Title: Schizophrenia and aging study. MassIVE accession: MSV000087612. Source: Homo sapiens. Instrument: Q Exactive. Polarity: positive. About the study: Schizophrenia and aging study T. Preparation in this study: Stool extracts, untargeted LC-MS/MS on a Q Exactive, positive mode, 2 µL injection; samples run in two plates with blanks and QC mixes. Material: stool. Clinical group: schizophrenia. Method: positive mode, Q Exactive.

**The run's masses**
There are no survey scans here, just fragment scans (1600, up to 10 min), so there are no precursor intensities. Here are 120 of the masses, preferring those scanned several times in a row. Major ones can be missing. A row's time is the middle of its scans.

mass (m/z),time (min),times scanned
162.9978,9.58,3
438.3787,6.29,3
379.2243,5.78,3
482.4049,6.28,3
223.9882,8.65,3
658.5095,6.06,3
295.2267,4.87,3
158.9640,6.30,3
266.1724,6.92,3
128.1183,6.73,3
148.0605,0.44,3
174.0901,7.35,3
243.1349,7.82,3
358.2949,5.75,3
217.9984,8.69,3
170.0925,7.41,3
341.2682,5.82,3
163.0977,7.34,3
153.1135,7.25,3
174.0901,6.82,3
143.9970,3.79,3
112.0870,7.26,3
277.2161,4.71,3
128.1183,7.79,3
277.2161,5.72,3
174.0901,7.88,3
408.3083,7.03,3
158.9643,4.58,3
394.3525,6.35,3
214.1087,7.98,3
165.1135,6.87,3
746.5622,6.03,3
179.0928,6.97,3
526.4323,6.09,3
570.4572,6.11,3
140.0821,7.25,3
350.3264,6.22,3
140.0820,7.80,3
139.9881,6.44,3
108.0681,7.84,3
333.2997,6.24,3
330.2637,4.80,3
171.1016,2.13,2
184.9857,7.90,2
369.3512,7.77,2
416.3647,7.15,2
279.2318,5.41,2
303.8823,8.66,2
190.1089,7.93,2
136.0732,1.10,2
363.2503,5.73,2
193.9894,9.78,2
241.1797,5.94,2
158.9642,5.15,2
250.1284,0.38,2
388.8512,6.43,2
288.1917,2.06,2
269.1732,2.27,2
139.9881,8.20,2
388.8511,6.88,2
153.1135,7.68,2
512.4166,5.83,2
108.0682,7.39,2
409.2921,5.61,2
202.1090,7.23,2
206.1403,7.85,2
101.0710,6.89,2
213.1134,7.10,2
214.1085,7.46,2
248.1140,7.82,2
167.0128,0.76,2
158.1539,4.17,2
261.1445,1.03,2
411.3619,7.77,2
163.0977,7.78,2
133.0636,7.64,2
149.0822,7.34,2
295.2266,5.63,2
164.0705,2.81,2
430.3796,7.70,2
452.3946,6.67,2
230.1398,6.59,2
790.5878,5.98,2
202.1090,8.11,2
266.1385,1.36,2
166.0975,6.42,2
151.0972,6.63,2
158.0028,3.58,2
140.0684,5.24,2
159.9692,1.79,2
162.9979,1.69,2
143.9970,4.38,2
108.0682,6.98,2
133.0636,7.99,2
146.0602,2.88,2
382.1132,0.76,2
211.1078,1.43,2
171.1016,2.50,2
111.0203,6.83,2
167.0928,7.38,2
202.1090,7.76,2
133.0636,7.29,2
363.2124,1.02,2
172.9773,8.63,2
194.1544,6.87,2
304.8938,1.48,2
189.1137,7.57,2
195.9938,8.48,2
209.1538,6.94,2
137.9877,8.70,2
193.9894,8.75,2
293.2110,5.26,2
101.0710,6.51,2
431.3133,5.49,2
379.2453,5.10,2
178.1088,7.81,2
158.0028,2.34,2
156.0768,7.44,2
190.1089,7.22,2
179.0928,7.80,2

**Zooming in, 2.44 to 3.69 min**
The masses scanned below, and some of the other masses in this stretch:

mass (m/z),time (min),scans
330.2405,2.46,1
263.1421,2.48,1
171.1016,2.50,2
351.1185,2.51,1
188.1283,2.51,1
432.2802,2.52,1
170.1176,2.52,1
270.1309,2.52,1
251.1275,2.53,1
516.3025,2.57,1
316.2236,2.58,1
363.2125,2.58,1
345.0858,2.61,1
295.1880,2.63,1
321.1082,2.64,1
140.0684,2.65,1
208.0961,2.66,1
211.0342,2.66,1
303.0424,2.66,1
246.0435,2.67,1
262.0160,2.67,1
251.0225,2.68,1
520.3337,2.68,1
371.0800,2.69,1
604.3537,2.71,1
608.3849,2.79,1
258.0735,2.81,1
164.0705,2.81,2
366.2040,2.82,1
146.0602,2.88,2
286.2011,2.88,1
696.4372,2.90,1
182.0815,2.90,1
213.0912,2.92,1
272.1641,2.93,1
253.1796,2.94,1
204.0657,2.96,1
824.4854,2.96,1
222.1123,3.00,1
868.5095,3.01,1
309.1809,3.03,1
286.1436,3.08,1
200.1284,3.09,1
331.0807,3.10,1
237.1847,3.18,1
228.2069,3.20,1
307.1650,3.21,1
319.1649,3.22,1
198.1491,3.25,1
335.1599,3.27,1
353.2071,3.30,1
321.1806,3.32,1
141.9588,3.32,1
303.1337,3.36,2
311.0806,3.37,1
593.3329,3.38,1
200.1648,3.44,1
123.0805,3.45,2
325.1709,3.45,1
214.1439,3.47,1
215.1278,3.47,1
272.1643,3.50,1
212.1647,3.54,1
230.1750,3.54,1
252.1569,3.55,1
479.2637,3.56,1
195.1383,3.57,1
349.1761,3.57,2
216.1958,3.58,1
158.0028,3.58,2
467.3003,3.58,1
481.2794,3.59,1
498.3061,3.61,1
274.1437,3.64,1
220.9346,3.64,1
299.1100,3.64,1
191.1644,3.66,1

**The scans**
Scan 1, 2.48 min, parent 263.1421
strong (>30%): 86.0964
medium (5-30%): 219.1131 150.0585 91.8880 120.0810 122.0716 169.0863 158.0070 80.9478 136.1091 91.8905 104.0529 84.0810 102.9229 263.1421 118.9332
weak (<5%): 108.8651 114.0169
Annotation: C11H23N2O3S+; most likely C11H22N2O3S as [M+H]+. No structure assigned. Class: Carboxylic acids and derivatives.
Fragment ions:
m/z 263.1421 C11H23N2O3S+ (precursor)
m/z 169.0863 C9H13O3+
m/z 150.0585 C5H12NO2S+
m/z 120.0810 C8H10N+
m/z 104.0529 C4H10NS+
m/z 86.0964 C5H12N+
m/z 84.0810 C5H10N+

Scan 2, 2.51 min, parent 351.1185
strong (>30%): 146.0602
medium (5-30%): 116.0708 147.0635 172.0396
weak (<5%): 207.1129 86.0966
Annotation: Formula candidates: C16H19N2O7+, score 0.63. The first would be C16H18N2O7 as [M+H]+. Assuming C16H19N2O7+: peaks explained: 172.0396 C10H6NO2+, 146.0602 C9H8NO+, 116.0708 C5H10NO2+.

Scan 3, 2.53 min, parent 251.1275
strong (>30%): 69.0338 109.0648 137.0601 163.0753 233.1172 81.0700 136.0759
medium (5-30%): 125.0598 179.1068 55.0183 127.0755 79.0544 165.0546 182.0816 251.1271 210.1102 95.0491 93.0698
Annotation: Ion formula C14H19O4+; adduct and structure open.
Fragment ions:
m/z 251.1271 C14H19O4+ (precursor)
m/z 233.1172 C14H17O3+ (loss of H2O)
m/z 179.1068 C11H15O2+ (loss of C3H4O2)
m/z 165.0546 C9H9O3+ (loss of C5H10O)
m/z 163.0753 C10H11O2+ (loss of C4H8O2)
m/z 137.0601 C8H9O2+
m/z 127.0755 C7H11O2+
m/z 125.0598 C7H9O2+
m/z 109.0648 C7H9O+
m/z 95.0491 C6H7O+
m/z 93.0698 C7H9+
m/z 81.0700 C6H9+
m/z 79.0544 C6H7+
m/z 69.0338 C4H5O+
m/z 55.0183 C3H3O+

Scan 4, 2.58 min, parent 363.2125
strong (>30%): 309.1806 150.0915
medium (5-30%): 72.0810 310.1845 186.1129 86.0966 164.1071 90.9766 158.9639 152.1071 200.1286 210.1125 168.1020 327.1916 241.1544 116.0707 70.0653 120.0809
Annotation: C16H31N2O7+; most likely C16H30N2O7 as [M+H]+. No structure assigned.
Fragment ions:
m/z 327.1916 C16H27N2O5+ (loss of 2 H2O)
m/z 309.1806 C16H25N2O4+ (loss of 3 H2O)
m/z 241.1544 C12H21N2O3+
m/z 200.1286 C10H18NO3+
m/z 186.1129 C9H16NO3+
m/z 168.1020 C9H14NO2+
m/z 164.1071 C10H14NO+
m/z 152.1071 C9H14NO+
m/z 150.0915 C9H12NO+
m/z 120.0809 C8H10N+
m/z 116.0707 C5H10NO2+
m/z 86.0966 C5H12N+
m/z 72.0810 C4H10N+
m/z 70.0653 C4H8N+

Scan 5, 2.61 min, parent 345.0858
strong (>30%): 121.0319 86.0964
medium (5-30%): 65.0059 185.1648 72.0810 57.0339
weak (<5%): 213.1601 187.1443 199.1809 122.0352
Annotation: Fragments with one fitting formula: 86.0964 C5H12N+, 72.0810 C4H10N+, 57.0339 C3H5O+.

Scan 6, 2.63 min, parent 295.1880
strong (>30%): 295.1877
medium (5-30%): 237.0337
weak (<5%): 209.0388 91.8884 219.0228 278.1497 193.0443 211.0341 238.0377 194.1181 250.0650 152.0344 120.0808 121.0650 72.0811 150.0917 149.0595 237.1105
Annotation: Tentative composition C15H28NaO4+. This ion alone may not settle the call.

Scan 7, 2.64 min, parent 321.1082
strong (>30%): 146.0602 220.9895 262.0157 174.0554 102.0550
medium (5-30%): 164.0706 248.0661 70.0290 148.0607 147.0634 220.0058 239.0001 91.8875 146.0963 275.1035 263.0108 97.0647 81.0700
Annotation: C15H17N2O6+; most likely C15H16N2O6 as [M+H]+. No structure assigned.
Fragment ions:
m/z 275.1035 C14H15N2O4+ (loss of CH2O2)
m/z 174.0554 C10H8NO2+
m/z 164.0706 C9H10NO2+
m/z 148.0607 C5H10NO4+
m/z 146.0963 C10H12N+
m/z 146.0602 C9H8NO+
m/z 102.0550 C4H8NO2+
m/z 97.0647 C6H9O+
m/z 81.0700 C6H9+
m/z 70.0290 C3H4NO+

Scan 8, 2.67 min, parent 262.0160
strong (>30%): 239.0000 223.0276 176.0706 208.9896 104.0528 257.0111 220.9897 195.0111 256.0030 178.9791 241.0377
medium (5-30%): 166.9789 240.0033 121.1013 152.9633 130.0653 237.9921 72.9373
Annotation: Reads as iron adduct ion (FeC8H15N2O2Cl+).

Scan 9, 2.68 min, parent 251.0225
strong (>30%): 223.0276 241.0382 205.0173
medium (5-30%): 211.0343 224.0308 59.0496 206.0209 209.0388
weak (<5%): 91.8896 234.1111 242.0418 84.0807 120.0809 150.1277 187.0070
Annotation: Likely metal adduct ion.

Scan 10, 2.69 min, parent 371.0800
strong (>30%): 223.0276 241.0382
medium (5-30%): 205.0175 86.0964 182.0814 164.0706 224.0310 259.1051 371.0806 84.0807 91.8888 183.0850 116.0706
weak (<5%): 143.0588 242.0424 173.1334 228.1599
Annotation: Likely metal adduct ion.

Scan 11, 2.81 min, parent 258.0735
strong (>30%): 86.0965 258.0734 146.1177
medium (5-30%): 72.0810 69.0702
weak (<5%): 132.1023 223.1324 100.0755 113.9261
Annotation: Ion formula C12H13NNaO4+; adduct and structure open. This ion alone may not settle the call.

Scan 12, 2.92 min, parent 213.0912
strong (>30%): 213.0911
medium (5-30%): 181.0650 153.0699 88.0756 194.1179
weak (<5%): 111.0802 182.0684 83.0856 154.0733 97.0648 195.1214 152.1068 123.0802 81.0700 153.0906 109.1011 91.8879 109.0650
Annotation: Ion formula C14H13O2+; adduct and structure open. This scan alone may not settle the call.

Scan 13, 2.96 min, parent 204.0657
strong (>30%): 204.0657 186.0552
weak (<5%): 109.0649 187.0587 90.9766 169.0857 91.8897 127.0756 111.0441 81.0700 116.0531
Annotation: C11H10NO3+; most likely C11H9NO3 as [M+H]+. No structure assigned.
Fragment ions:
m/z 204.0657 C11H10NO3+ (precursor)
m/z 186.0552 C11H8NO2+ (loss of H2O)

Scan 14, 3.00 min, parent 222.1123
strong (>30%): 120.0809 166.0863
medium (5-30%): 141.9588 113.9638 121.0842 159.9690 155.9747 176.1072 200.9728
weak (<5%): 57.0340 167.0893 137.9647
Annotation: Tentatively 3-phenyl-2-(propanoylamino)propanoic acid, CCC(=O)NC(Cc1ccccc1)C(=O)O (C12H15NO3, [M+H]+). Class: Carboxylic acids and derivatives.
Fragment ions:
m/z 176.1072 C11H14NO+ (loss of CH2O2)
m/z 166.0863 C9H12NO2+ (loss of C3H4O)
m/z 120.0809 C8H10N+
m/z 57.0340 C3H5O+
Candidates for C12H15NO3 [M+H]+, with the chance of each:
3-phenyl-2-(propanoylamino)propanoic acid, CCC(=O)NC(Cc1ccccc1)C(=O)O (68%)
other (32%)

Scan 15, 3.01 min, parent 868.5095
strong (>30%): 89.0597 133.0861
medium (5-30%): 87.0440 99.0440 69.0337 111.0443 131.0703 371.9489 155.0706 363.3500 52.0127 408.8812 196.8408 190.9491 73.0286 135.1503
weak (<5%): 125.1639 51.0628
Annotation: Fragments with one fitting formula: 155.0706 C8H11O3+, 133.0861 C6H13O3+, 131.0703 C6H11O3+, 111.0443 C6H7O2+, 99.0440 C5H7O2+, 89.0597 C4H9O2+, 87.0440 C4H7O2+, 73.0286 C3H5O2+, 69.0337 C4H5O+.

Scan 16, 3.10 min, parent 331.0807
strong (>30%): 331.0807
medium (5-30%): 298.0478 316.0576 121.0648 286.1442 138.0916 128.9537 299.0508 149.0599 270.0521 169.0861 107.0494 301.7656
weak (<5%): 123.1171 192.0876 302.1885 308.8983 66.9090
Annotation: Tentative composition C17H15O7+.

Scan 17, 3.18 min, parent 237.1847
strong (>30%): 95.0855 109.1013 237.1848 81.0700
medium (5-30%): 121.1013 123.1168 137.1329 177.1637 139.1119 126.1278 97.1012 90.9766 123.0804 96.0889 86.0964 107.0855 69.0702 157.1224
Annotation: C15H25O2+; most likely C15H24O2 as [M+H]+. No structure assigned.
Fragment ions:
m/z 237.1848 C15H25O2+ (precursor)
m/z 177.1637 C13H21+ (loss of C2H4O2)
m/z 157.1224 C9H17O2+ (loss of C6H8)
m/z 139.1119 C9H15O+ (loss of C6H10O)
m/z 137.1329 C10H17+
m/z 123.1168 C9H15+
m/z 123.0804 C8H11O+
m/z 121.1013 C9H13+
m/z 109.1013 C8H13+
m/z 107.0855 C8H11+
m/z 97.1012 C7H13+
m/z 95.0855 C7H11+
m/z 81.0700 C6H9+
m/z 69.0702 C5H9+

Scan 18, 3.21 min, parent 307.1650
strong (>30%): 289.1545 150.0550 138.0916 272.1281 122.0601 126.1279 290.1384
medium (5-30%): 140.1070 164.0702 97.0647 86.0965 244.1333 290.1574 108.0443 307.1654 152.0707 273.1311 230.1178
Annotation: Ion formula C16H23N2O4+; adduct and structure open.
Fragment ions:
m/z 307.1654 C16H23N2O4+ (precursor)
m/z 290.1384 C16H20NO4+ (loss of NH3)
m/z 289.1545 C16H21N2O3+ (loss of H2O)
m/z 272.1281 C16H18NO3+ (loss of H2O + NH3)
m/z 244.1333 C15H18NO2+ (loss of CH5NO2)
m/z 230.1178 C14H16NO2+ (loss of C2H7NO2)
m/z 164.0702 C9H10NO2+
m/z 152.0707 C8H10NO2+
m/z 150.0550 C8H8NO2+
m/z 140.1070 C8H14NO+
m/z 138.0916 C8H12NO+
m/z 126.1279 C8H16N+
m/z 122.0601 C7H8NO+
m/z 108.0443 C6H6NO+
m/z 97.0647 C6H9O+
m/z 86.0965 C5H12N+

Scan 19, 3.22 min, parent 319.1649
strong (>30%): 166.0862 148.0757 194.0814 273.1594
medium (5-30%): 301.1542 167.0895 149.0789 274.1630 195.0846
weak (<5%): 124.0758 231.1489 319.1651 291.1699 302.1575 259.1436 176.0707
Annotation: C17H23N2O4+; most likely C17H22N2O4 as [M+H]+. No structure assigned.
Fragment ions:
m/z 319.1651 C17H23N2O4+ (precursor)
m/z 301.1542 C17H21N2O3+ (loss of H2O)
m/z 273.1594 C16H21N2O2+ (loss of CH2O2)
m/z 231.1489 C14H19N2O+ (loss of C3H4O3)
m/z 194.0814 C10H12NO3+
m/z 166.0862 C9H12NO2+
m/z 148.0757 C9H10NO+
m/z 124.0758 C7H10NO+

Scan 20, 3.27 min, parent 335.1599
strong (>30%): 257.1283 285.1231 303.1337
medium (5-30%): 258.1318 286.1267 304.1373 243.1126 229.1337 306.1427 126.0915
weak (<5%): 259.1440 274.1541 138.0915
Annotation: C17H23N2O5+; most likely C17H22N2O5 as [M+H]+. No structure assigned.
Fragment ions:
m/z 303.1337 C16H19N2O4+ (loss of CH4O)
m/z 285.1231 C16H17N2O3+
m/z 259.1440 C15H19N2O2+ (loss of C2H4O3)
m/z 257.1283 C15H17N2O2+ (loss of C2H6O3)
m/z 243.1126 C14H15N2O2+ (loss of C3H8O3)
m/z 229.1337 C14H17N2O+
m/z 126.0915 C7H12NO+

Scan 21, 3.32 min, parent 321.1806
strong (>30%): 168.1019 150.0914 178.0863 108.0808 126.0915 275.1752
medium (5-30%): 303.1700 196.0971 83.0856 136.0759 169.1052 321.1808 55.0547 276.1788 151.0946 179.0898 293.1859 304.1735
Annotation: C17H25N2O4+; most likely C17H24N2O4 as [M+H]+. No structure assigned.
Fragment ions:
m/z 321.1808 C17H25N2O4+ (precursor)
m/z 303.1700 C17H23N2O3+ (loss of H2O)
m/z 293.1859 C16H25N2O3+ (loss of CO)
m/z 275.1752 C16H23N2O2+ (loss of CH2O2)
m/z 196.0971 C10H14NO3+
m/z 178.0863 C10H12NO2+
m/z 168.1019 C9H14NO2+
m/z 150.0914 C9H12NO+
m/z 136.0759 C8H10NO+
m/z 126.0915 C7H12NO+
m/z 108.0808 C7H10N+
m/z 83.0856 C6H11+
m/z 55.0547 C4H7+

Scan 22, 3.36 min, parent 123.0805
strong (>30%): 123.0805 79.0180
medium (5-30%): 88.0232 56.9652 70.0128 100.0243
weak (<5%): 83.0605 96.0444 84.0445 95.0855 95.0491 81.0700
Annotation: C8H11O+; most likely C8H10O as [M+H]+. No structure assigned.
Fragment ions:
m/z 123.0805 C8H11O+ (precursor)
m/z 95.0855 C7H11+ (loss of CO)
m/z 95.0491 C6H7O+ (loss of C2H4)
m/z 79.0180 C5H3O+ (loss of C3H8)

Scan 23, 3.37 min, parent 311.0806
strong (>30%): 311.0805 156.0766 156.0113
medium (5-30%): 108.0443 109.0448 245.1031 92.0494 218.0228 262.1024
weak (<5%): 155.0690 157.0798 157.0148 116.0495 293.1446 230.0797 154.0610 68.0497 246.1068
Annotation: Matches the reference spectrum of Sulfadimethoxine. Formula C12H14N4O4S, ion [M+H]+, structure COc1cc(NS(=O)(=O)c2ccc(N)cc2)nc(OC)n1. Ambiguous: Sulfadoxine (COc1ncnc(NS(=O)(=O)c2ccc(N)cc2)c1OC) fits too. Class: Benzene and substituted derivatives.
Fragment ions:
m/z 311.0805 C12H15N4O4S+ (precursor)
m/z 245.1031 C12H13N4O2+ (loss of H2O2S)
m/z 218.0228 C6H8N3O4S+ (loss of C6H7N)
m/z 156.0766 C6H10N3O2+
m/z 156.0113 C6H6NO2S+
m/z 154.0610 C6H8N3O2+
m/z 108.0443 C6H6NO+
m/z 92.0494 C6H6N+

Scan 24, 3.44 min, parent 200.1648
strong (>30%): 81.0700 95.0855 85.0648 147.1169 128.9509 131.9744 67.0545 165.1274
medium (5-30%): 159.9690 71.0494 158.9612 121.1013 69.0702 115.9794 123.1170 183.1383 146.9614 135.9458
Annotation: Ion formula C11H22NO2+; adduct and structure open.
Fragment ions:
m/z 183.1383 C11H19O2+ (loss of NH3)
m/z 165.1274 C11H17O+ (loss of H2O + NH3)
m/z 147.1169 C11H15+ (loss of 2 H2O + NH3)
m/z 123.1170 C9H15+ (loss of C2H7NO2)
m/z 121.1013 C9H13+
m/z 95.0855 C7H11+
m/z 85.0648 C5H9O+
m/z 81.0700 C6H9+
m/z 71.0494 C4H7O+
m/z 69.0702 C5H9+
m/z 67.0545 C5H7+

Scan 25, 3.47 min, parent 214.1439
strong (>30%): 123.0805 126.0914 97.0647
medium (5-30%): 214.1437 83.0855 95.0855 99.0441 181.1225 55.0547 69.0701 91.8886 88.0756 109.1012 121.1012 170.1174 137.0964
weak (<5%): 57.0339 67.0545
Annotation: Ion formula C11H20NO3+; adduct and structure open.
Fragment ions:
m/z 214.1437 C11H20NO3+ (precursor)
m/z 170.1174 C9H16NO2+ (loss of C2H4O)
m/z 137.0964 C9H13O+ (loss of C2H7NO2)
m/z 126.0914 C7H12NO+ (loss of C4H8O2)
m/z 123.0805 C8H11O+ (loss of C3H9NO2)
m/z 121.1012 C9H13+ (loss of C2H7NO3)
m/z 109.1012 C8H13+
m/z 99.0441 C5H7O2+
m/z 97.0647 C6H9O+
m/z 95.0855 C7H11+
m/z 88.0756 C4H10NO+
m/z 83.0855 C6H11+
m/z 69.0701 C5H9+
m/z 67.0545 C5H7+
m/z 57.0339 C3H5O+
m/z 55.0547 C4H7+

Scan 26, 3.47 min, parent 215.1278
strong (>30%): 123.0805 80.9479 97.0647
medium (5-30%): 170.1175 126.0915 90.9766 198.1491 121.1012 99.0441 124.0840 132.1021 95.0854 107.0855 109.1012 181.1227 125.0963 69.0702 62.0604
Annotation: C11H19O4+; most likely C11H18O4 as [M+H]+. No structure assigned.
Fragment ions:
m/z 125.0963 C8H13O+ (loss of C3H6O3)
m/z 123.0805 C8H11O+ (loss of C3H8O3)
m/z 121.1012 C9H13+ (loss of C2H6O4)
m/z 109.1012 C8H13+
m/z 107.0855 C8H11+
m/z 99.0441 C5H7O2+
m/z 97.0647 C6H9O+
m/z 95.0854 C7H11+
m/z 69.0702 C5H9+

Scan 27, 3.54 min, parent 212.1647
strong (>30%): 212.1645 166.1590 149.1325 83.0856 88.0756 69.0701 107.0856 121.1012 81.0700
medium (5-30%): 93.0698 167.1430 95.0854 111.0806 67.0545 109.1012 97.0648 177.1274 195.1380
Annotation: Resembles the [M+H-H2O]+ spectrum of Dodecanedioic acid (O=C(O)CCCCCCCCCCC(=O)O, m/z 213.1485); the precursor differs by +HN -O. (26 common, 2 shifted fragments) Ion formula C12H22NO2+. The link is tentative.
Fragment ions:
m/z 212.1645 C12H22NO2+ (precursor)
m/z 167.1430 C11H19O+ (loss of CH3NO)
m/z 166.1590 C11H20N+ (loss of CH2O2)
m/z 149.1325 C11H17+ (loss of CH5NO2)
m/z 121.1012 C9H13+ (loss of C3H9NO2)
m/z 111.0806 C7H11O+
m/z 109.1012 C8H13+
m/z 107.0856 C8H11+
m/z 97.0648 C6H9O+
m/z 95.0854 C7H11+
m/z 93.0698 C7H9+
m/z 88.0756 C4H10NO+
m/z 83.0856 C6H11+
m/z 81.0700 C6H9+
m/z 69.0701 C5H9+
m/z 67.0545 C5H7+

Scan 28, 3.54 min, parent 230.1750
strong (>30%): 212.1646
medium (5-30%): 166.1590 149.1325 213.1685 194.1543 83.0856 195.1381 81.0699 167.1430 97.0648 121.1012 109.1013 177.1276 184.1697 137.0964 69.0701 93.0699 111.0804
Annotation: C12H24NO3+; most likely C12H23NO3 as [M+H]+. No structure assigned. Class: Fatty Acyls.
Fragment ions:
m/z 212.1646 C12H22NO2+ (loss of H2O)
m/z 195.1381 C12H19O2+ (loss of H2O + NH3)
m/z 194.1543 C12H20NO+ (loss of 2 H2O)
m/z 184.1697 C11H22NO+ (loss of CH2O2)
m/z 177.1276 C12H17O+ (loss of 2 H2O + NH3)
m/z 167.1430 C11H19O+ (loss of CH5NO2)
m/z 166.1590 C11H20N+ (loss of CH2O2 + H2O)
m/z 149.1325 C11H17+
m/z 137.0964 C9H13O+
m/z 121.1012 C9H13+
m/z 111.0804 C7H11O+
m/z 109.1013 C8H13+
m/z 97.0648 C6H9O+
m/z 93.0699 C7H9+
m/z 83.0856 C6H11+
m/z 81.0699 C6H9+
m/z 69.0701 C5H9+
Candidates for C12H23NO3 [M+H]+, with the chance of each:
12-amino-12-oxododecanoic acid, NC(=O)CCCCCCCCCCC(=O)O (in silico) (21%)
other (79%)

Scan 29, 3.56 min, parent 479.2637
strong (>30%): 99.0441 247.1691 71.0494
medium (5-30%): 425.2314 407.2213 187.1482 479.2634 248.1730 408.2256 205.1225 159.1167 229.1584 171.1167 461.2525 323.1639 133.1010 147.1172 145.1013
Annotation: C26H39O8+; most likely C26H38O8 as [M+H]+. No structure assigned.
Fragment ions:
m/z 479.2634 C26H39O8+ (precursor)
m/z 461.2525 C26H37O7+ (loss of H2O)
m/z 425.2314 C26H33O5+ (loss of 3 H2O)
m/z 407.2213 C26H31O4+
m/z 247.1691 C16H23O2+
m/z 229.1584 C16H21O+
m/z 205.1225 C13H17O2+
m/z 187.1482 C14H19+
m/z 171.1167 C13H15+
m/z 159.1167 C12H15+
m/z 147.1172 C11H15+
m/z 145.1013 C11H13+
m/z 133.1010 C10H13+
m/z 99.0441 C5H7O2+
m/z 71.0494 C4H7O+

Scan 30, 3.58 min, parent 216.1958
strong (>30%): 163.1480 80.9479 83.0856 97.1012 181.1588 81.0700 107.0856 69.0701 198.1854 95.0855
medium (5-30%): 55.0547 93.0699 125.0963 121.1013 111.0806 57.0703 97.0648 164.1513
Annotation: Ion formula C12H26NO2+; adduct and structure open.
Fragment ions:
m/z 198.1854 C12H24NO+ (loss of H2O)
m/z 181.1588 C12H21O+ (loss of H2O + NH3)
m/z 163.1480 C12H19+ (loss of 2 H2O + NH3)
m/z 121.1013 C9H13+
m/z 111.0806 C7H11O+
m/z 107.0856 C8H11+
m/z 97.1012 C7H13+
m/z 97.0648 C6H9O+
m/z 95.0855 C7H11+
m/z 93.0699 C7H9+
m/z 83.0856 C6H11+
m/z 81.0700 C6H9+
m/z 69.0701 C5H9+
m/z 57.0703 C4H9+
m/z 55.0547 C4H7+
Candidates for C12H25NO2 [M+H]+, with the chance of each:
12-hydroxydodecanamide, NC(=O)CCCCCCCCCCCO (15%)
3-hydroxydodecanamide, CCCCCCCCCC(O)CC(N)=O (7%)
other (78%)

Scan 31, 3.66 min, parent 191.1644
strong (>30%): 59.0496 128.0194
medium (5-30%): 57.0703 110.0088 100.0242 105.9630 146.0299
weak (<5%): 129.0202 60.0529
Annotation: C10H23O3+; most likely C10H22O3 as [M+H]+. No structure assigned. Class: Organooxygen compounds.
Fragment ions:
m/z 59.0496 C3H7O+
m/z 57.0703 C4H9+
Candidates for C10H22O3 [M+H]+, with the chance of each:
1-(1-butoxypropan-2-yloxy)propan-2-ol, CCCCOCC(C)OCC(C)O (27%)
2-(2-butoxypropoxy)propan-1-ol, CCCCOC(C)COC(C)CO (5%)
3-(3-butoxypropoxy)propan-1-ol, CCCCOCCCOCCCO (in silico) (3%)
1-(2-butoxypropoxy)propan-2-ol, CCCCOC(C)COCC(C)O (3%)
other (62%)

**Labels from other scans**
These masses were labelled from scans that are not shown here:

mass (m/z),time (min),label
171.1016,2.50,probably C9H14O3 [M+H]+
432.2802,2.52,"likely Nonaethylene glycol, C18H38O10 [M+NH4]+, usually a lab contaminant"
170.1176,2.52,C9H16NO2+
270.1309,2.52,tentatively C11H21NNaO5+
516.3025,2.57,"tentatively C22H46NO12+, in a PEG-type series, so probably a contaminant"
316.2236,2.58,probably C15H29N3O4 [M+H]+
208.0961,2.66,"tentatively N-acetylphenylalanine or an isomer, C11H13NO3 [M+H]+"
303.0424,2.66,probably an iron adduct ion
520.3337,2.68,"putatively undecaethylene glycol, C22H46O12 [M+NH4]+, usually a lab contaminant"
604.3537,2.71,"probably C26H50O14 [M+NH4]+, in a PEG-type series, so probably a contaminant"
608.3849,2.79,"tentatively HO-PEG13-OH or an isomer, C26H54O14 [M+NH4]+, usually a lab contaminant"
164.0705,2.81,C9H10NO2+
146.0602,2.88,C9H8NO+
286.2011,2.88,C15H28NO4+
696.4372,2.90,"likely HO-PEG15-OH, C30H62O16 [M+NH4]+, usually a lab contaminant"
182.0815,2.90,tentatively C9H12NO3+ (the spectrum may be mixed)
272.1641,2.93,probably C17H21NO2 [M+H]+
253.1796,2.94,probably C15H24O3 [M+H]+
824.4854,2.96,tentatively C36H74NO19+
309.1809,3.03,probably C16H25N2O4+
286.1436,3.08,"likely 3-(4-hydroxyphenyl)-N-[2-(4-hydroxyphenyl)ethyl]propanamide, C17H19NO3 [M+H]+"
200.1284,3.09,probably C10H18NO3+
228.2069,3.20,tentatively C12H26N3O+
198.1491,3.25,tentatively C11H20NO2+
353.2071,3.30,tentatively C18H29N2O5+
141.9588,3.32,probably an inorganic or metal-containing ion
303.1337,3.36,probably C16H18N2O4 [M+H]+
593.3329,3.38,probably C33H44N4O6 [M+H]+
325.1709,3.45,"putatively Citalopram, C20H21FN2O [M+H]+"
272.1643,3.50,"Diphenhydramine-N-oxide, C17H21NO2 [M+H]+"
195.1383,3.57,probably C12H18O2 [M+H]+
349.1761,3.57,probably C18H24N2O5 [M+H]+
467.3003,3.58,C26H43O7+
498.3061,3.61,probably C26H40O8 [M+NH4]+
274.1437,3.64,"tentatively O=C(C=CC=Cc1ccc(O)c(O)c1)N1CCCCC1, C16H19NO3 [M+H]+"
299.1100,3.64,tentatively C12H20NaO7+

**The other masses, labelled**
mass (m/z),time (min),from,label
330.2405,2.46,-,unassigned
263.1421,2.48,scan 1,probably C11H22N2O3S [M+H]+
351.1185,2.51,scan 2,unassigned
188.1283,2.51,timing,probably [M+NH4]+ of the molecule that gives 171.1016 (C9H14O3)
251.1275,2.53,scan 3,C14H19O4+
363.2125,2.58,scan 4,probably C16H30N2O7 [M+H]+
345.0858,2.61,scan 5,unassigned
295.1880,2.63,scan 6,tentatively C15H28NaO4+
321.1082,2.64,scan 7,probably C15H16N2O6 [M+H]+
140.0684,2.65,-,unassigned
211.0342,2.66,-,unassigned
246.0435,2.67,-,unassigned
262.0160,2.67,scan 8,probably an iron adduct ion
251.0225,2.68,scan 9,probably a metal adduct ion
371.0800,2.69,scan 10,probably a metal adduct ion
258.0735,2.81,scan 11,probably C12H13NNaO4+
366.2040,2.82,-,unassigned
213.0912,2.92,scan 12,probably C14H13O2+
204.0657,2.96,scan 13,probably C11H9NO3 [M+H]+
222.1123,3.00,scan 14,"tentatively 3-phenyl-2-(propanoylamino)propanoic acid, C12H15NO3 [M+H]+"
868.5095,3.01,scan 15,unassigned
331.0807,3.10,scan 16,tentatively C17H15O7+
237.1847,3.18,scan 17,probably C15H24O2 [M+H]+
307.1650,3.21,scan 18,C16H23N2O4+
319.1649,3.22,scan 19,probably C17H22N2O4 [M+H]+
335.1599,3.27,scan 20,probably C17H22N2O5 [M+H]+
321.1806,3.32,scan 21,probably C17H24N2O4 [M+H]+
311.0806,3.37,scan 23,"putatively Sulfadimethoxine or an isomer, C12H14N4O4S [M+H]+, often an added standard"
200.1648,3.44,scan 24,C11H22NO2+
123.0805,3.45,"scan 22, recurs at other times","probably C8H10O [M+H]+ (perhaps background, or a peak's tail)"
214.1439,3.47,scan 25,C11H20NO3+
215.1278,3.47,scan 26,probably C11H18O4 [M+H]+
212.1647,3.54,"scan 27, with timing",probably [M+H-H2O]+ of the molecule that gives 230.1750 (C12H23NO3)
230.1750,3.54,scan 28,probably C12H23NO3 [M+H]+
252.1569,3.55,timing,probably [M+Na]+ of the molecule that gives 230.1750 (C12H23NO3)
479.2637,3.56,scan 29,probably C26H38O8 [M+H]+
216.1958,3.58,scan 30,C12H26NO2+
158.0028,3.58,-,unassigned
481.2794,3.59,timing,probably [M+H]+ of the molecule that gives 498.3061 (C26H40O8)
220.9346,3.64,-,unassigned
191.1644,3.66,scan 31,probably C10H22O3 [M+H]+

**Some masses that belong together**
- At 2.50 min, 2 masses probably come from one molecule, C9H14O3: 171.1016 [M+H]+ and 188.1283 [M+NH4]+.
- At 3.54 min, 3 masses probably come from one molecule, C12H23NO3: 230.1750 [M+H]+, 252.1569 [M+Na]+ and 212.1647 [M+H-H2O]+.
- At 3.61 min, 2 masses probably come from one molecule, C26H40O8: 498.3061 [M+NH4]+ and 481.2794 [M+H]+.